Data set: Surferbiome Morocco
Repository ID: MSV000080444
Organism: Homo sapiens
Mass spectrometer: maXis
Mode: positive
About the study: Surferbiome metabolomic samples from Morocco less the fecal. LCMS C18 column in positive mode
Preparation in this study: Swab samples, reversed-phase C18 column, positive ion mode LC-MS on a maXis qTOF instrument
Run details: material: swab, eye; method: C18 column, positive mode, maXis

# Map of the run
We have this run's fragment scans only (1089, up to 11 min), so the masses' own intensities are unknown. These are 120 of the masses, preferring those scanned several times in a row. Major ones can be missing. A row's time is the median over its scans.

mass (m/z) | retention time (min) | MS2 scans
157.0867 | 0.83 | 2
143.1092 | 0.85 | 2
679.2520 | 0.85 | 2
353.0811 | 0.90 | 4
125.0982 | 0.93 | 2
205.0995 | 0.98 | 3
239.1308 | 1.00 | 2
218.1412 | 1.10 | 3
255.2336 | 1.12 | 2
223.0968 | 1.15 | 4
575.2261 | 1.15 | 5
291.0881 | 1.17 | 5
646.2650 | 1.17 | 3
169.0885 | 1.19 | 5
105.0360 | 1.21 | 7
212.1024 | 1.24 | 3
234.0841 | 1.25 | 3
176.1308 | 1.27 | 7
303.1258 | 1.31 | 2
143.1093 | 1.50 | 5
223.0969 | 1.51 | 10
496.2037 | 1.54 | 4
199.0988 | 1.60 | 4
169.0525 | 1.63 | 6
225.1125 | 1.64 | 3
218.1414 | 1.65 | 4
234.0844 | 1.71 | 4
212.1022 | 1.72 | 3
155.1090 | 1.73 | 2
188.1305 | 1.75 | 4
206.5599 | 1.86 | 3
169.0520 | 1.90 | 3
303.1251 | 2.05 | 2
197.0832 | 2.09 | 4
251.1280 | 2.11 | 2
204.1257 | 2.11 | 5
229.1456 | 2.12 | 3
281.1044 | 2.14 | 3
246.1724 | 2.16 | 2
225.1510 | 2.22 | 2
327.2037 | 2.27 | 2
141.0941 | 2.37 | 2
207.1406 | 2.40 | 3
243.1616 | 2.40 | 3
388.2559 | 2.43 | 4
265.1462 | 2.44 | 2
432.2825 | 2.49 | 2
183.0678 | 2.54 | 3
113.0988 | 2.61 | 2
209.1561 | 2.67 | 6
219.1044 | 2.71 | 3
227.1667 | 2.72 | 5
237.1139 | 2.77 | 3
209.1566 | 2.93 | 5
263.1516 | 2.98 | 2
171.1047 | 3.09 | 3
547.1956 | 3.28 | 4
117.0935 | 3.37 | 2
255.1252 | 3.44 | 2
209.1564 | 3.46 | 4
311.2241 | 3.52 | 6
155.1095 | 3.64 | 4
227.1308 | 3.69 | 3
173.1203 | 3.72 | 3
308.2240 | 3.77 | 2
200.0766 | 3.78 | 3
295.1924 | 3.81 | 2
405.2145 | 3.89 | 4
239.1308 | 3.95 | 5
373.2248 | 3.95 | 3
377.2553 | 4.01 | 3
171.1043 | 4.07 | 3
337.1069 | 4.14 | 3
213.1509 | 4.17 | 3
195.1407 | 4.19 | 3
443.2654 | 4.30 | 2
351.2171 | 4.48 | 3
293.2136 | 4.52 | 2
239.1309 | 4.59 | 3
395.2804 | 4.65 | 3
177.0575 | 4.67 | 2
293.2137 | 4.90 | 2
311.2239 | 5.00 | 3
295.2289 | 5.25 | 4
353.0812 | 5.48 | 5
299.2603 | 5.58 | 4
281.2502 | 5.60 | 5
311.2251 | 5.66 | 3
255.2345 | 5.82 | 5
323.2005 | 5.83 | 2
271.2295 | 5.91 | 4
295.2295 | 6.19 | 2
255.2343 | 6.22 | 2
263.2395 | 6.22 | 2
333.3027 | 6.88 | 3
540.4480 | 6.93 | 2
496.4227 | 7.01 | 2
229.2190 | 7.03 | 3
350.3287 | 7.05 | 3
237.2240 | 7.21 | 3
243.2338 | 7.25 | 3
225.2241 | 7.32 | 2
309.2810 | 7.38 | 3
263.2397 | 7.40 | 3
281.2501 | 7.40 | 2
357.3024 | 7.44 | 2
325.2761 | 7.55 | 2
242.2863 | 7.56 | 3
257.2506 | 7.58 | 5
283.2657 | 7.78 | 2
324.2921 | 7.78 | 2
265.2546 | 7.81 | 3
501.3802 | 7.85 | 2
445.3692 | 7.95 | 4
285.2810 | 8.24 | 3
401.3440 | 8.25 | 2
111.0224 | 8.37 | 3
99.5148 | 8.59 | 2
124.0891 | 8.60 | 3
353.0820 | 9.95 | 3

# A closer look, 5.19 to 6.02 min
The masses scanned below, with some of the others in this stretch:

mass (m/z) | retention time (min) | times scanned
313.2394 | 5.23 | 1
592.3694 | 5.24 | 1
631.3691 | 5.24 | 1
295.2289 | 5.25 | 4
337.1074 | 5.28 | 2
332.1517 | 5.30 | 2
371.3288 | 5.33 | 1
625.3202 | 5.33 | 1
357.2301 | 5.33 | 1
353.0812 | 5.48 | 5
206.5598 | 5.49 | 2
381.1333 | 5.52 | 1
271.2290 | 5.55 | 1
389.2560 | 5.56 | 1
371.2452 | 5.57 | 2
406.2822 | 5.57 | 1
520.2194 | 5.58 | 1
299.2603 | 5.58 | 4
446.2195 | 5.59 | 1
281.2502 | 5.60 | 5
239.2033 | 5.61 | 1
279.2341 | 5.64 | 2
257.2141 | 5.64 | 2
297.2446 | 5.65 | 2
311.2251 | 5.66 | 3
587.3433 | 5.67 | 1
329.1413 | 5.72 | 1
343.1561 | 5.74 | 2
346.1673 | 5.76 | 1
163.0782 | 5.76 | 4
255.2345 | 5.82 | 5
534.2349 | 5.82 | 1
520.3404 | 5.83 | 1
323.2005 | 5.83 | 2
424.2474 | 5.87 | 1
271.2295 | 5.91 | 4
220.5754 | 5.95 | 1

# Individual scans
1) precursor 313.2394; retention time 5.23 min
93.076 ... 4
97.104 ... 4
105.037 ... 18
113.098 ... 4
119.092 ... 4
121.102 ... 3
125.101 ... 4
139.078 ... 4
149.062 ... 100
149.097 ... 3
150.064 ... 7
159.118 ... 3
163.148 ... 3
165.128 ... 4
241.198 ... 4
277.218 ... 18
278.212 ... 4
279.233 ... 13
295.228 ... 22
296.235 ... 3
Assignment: Likely formula C18H32O4 ([M+H]+, ion C18H33O4+).
Annotated peaks: 113.098 C7H13O+ | 149.062 C9H9O2+ | 165.128 C11H17O+ | 277.218 C18H29O2+ (loss of 2 H2O) | 295.228 C18H31O3+ (loss of H2O)

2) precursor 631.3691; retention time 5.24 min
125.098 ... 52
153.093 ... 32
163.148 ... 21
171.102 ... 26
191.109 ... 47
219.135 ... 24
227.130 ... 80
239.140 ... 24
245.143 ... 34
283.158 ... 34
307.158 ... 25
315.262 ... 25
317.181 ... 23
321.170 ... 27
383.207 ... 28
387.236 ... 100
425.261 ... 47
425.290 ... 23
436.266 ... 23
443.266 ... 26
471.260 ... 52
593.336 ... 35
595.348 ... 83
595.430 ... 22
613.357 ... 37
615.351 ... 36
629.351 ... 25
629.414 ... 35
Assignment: Formula candidates: C40H47N4O3+, score 0.10. Precursor loses H2O to 613.357, 2 H2O to 595.348.

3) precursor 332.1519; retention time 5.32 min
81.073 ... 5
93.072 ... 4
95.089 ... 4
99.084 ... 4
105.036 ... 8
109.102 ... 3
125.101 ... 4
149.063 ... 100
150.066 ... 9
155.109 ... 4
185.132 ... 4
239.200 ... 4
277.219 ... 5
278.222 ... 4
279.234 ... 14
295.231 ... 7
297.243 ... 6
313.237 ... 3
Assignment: Ion formula probably C18H22NO5+. This scan alone may not settle the call. Much of the strong signal is not assigned to this ion.

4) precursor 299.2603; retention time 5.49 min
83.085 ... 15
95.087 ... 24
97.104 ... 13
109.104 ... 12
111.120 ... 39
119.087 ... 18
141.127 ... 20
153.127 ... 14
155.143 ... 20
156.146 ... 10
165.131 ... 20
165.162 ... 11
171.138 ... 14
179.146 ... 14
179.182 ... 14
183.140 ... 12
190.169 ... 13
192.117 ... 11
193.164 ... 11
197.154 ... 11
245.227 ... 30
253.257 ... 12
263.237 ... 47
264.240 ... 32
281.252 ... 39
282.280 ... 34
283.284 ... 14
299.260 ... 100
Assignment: Ion formula C18H35O3+; adduct and structure open.

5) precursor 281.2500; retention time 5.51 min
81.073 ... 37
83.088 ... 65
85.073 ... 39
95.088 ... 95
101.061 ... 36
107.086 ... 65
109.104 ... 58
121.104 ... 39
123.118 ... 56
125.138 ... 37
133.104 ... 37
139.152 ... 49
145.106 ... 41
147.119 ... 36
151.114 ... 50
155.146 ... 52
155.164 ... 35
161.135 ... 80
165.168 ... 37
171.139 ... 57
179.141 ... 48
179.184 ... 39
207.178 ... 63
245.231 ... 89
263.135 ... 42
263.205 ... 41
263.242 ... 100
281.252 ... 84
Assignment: Ion formula C18H33O2+; adduct and structure open. Much of the strong signal is not assigned to this ion.

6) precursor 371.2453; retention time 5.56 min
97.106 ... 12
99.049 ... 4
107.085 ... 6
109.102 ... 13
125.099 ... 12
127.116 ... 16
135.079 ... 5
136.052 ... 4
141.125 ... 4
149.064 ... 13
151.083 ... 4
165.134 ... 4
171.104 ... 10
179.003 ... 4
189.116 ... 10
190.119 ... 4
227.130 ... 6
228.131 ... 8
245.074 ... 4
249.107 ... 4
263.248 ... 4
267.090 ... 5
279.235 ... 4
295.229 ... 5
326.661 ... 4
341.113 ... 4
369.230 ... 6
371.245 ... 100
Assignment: Ion formula probably C20H35O6+. This ion alone may not settle the call.

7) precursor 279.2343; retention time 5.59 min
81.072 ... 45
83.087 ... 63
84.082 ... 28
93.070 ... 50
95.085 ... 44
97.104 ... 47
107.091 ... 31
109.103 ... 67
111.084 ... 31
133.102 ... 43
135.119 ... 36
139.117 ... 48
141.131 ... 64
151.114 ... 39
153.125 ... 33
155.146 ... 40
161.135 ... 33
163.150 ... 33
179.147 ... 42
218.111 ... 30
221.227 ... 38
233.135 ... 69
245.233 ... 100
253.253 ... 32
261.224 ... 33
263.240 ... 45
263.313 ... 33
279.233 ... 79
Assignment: Precursor loses H2O to 261.224. By mass alone: 163.150 C12H19+, 151.114 C10H15O+, 135.119 C10H15+, 109.103 C8H13+, 83.087 C6H11+, 81.072 C6H9+.

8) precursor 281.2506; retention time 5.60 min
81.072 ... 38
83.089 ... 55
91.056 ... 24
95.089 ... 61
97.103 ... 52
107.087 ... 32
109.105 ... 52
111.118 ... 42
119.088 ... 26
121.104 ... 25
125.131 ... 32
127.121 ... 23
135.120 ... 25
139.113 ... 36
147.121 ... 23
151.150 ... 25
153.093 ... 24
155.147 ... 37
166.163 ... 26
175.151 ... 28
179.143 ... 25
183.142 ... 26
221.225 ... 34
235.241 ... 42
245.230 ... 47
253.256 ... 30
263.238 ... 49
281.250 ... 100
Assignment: Ion formula C18H33O2+; adduct and structure open.

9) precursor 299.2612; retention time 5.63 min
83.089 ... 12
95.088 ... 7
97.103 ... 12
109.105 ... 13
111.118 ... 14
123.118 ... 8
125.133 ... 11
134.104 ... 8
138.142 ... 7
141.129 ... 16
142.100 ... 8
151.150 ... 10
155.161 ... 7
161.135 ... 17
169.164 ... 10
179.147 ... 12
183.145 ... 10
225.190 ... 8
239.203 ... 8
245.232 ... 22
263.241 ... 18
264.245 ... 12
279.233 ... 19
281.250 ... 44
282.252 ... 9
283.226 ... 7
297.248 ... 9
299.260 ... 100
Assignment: Ion formula C18H35O3+; adduct and structure open.

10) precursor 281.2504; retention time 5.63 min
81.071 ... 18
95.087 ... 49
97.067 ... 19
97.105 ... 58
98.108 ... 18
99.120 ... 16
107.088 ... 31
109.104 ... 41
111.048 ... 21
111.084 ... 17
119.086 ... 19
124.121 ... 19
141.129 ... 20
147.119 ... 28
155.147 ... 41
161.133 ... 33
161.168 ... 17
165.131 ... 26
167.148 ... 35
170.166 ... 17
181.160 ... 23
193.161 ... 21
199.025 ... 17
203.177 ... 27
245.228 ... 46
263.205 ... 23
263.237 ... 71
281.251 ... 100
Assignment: Tentatively the lipid FA 18:2 (C18H32O2, [M+H]+).

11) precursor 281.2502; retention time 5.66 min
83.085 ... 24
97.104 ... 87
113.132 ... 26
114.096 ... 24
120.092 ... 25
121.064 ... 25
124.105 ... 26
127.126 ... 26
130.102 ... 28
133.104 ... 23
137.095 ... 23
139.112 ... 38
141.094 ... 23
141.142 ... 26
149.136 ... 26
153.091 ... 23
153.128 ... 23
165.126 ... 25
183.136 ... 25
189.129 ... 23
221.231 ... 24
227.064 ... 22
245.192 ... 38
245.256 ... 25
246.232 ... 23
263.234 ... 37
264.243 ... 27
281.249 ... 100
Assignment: Ion formula probably C18H33O2+.

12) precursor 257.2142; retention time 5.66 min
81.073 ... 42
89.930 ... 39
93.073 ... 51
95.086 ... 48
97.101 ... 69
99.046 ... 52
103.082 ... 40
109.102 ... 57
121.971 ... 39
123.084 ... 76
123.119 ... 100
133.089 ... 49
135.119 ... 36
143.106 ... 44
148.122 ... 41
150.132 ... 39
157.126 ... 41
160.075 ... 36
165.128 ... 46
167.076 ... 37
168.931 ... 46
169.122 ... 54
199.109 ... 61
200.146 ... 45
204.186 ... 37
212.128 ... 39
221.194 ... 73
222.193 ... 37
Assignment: Ion formula C15H29O3+; adduct and structure open. This scan alone may not settle the call. Much of the strong signal is not assigned to this ion.

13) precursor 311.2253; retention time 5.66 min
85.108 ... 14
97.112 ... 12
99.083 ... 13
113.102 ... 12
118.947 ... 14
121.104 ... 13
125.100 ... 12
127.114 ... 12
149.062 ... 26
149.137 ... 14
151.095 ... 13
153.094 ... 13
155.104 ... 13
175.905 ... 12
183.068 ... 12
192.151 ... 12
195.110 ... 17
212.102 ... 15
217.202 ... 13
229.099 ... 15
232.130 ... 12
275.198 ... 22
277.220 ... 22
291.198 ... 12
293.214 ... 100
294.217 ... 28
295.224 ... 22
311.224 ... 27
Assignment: Ion formula probably C18H31O4+.

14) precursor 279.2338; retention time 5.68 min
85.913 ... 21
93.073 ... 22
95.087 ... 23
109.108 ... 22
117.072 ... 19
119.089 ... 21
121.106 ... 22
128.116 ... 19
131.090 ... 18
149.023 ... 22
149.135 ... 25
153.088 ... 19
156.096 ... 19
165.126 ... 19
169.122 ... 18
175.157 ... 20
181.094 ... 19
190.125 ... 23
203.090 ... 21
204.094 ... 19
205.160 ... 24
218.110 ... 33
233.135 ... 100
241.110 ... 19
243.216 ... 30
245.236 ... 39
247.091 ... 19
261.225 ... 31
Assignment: Ion formula probably C18H31O2+. Much of the strong signal is not assigned to this ion.

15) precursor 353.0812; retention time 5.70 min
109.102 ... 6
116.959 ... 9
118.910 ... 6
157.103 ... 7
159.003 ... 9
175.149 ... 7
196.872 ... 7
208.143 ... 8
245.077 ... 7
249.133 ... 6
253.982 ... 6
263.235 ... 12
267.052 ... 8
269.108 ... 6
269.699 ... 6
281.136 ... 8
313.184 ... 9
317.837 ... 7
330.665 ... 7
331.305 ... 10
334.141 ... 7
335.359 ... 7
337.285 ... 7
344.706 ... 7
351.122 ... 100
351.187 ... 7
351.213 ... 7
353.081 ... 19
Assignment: By mass alone: 109.102 C8H13+.

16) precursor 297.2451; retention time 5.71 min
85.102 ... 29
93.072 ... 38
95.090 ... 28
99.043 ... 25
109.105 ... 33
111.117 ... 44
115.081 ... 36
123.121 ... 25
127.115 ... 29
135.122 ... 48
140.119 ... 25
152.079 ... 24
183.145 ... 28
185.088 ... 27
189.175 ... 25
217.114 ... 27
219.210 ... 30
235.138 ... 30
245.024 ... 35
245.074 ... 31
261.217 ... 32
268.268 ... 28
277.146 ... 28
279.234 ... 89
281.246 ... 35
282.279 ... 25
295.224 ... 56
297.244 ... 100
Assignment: Ion formula probably C18H33O3+. Much of the strong signal is not assigned to this ion.

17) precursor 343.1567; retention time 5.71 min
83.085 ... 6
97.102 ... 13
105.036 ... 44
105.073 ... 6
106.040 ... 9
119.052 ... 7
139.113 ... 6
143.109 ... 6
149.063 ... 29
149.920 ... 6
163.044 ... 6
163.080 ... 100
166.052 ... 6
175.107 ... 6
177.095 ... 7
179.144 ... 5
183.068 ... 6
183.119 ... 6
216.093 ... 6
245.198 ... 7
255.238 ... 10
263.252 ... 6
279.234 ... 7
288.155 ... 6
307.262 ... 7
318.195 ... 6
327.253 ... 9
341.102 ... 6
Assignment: Ion formula C20H23O5+; adduct and structure open. Much of the strong signal is not assigned to this ion.

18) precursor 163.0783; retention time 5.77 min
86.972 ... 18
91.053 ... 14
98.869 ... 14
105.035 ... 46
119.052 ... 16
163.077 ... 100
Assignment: Ion formula probably C10H11O2+. This scan alone may not settle the call.

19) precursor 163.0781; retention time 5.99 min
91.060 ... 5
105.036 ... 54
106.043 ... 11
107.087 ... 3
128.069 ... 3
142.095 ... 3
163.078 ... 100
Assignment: Ion formula C10H11O2+; adduct and structure open.
Annotated peaks: 105.036 C7H5O+ (loss of C3H6O) | 107.087 C8H11+ (loss of C2O2) | 163.078 precursor
Structure candidates, most likely first: Allyl benzoate, C=CCOC(=O)c1ccccc1 as [M+H]+ 0.20 | Benzoylacetone, CC(=O)CC(=O)c1ccccc1 as [M+H]+ 0.11 | 3-hydroxypropyl benzoate, O=C(OCCCO)c1ccccc1 as [M+H-H2O]+ 0.06 | not listed 0.63

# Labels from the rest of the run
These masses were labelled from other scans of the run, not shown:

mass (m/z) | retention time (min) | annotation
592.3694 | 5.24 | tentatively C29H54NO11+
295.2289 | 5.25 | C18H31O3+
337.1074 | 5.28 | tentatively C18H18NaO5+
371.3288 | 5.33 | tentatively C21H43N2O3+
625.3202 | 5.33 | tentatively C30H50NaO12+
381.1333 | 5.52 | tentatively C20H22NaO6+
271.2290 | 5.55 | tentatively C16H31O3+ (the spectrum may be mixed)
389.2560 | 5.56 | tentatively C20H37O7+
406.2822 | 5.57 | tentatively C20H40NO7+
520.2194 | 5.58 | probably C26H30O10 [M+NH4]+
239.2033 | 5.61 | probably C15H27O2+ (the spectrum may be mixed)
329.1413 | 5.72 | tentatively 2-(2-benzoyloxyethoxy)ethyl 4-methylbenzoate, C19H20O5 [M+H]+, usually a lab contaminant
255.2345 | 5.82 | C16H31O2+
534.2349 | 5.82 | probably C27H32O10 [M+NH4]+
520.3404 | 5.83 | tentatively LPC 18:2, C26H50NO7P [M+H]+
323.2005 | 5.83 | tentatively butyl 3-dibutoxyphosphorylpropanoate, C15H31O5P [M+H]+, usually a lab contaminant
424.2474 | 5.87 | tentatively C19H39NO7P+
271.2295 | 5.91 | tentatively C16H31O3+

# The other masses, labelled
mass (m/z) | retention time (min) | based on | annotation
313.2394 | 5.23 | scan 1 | probably C18H32O4 [M+H]+
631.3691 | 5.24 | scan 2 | unlabelled
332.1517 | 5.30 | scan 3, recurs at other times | tentatively C18H22NO5+ (the spectrum may be mixed) (perhaps background, or a peak's tail)
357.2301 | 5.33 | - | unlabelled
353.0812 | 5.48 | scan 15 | unlabelled
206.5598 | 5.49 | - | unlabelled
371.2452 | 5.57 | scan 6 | tentatively C20H35O6+
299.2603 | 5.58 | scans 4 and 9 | probably C18H35O3+
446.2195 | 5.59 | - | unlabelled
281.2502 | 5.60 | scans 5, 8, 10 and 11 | tentatively FA 18:2, C18H32O2 [M+H]+
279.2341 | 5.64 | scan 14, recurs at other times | tentatively C18H31O2+ (the spectrum may be mixed) (perhaps background, or a peak's tail)
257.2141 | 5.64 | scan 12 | probably C15H29O3+ (the spectrum may be mixed)
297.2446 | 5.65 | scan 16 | tentatively C18H33O3+ (the spectrum may be mixed)
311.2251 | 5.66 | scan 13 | tentatively C18H31O4+
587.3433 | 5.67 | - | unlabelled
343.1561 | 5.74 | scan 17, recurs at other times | probably C20H23O5+ (the spectrum may be mixed) (perhaps background, or a peak's tail)
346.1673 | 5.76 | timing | probably [M+NH4]+ of the molecule that gives 329.1413 (tentatively 2-(2-benzoyloxyethoxy)ethyl 4-methylbenzoate), usually a lab contaminant
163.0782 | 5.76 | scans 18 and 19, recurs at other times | tentatively C10H11O2+ (perhaps background, or a peak's tail)
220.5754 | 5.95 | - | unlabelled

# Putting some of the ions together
- At 5.72 min, 2 masses probably come from one molecule, tentatively 2-(2-benzoyloxyethoxy)ethyl 4-methylbenzoate (C19H20O5), usually a lab contaminant: 329.1413 [M+H]+ and 346.1673 [M+NH4]+.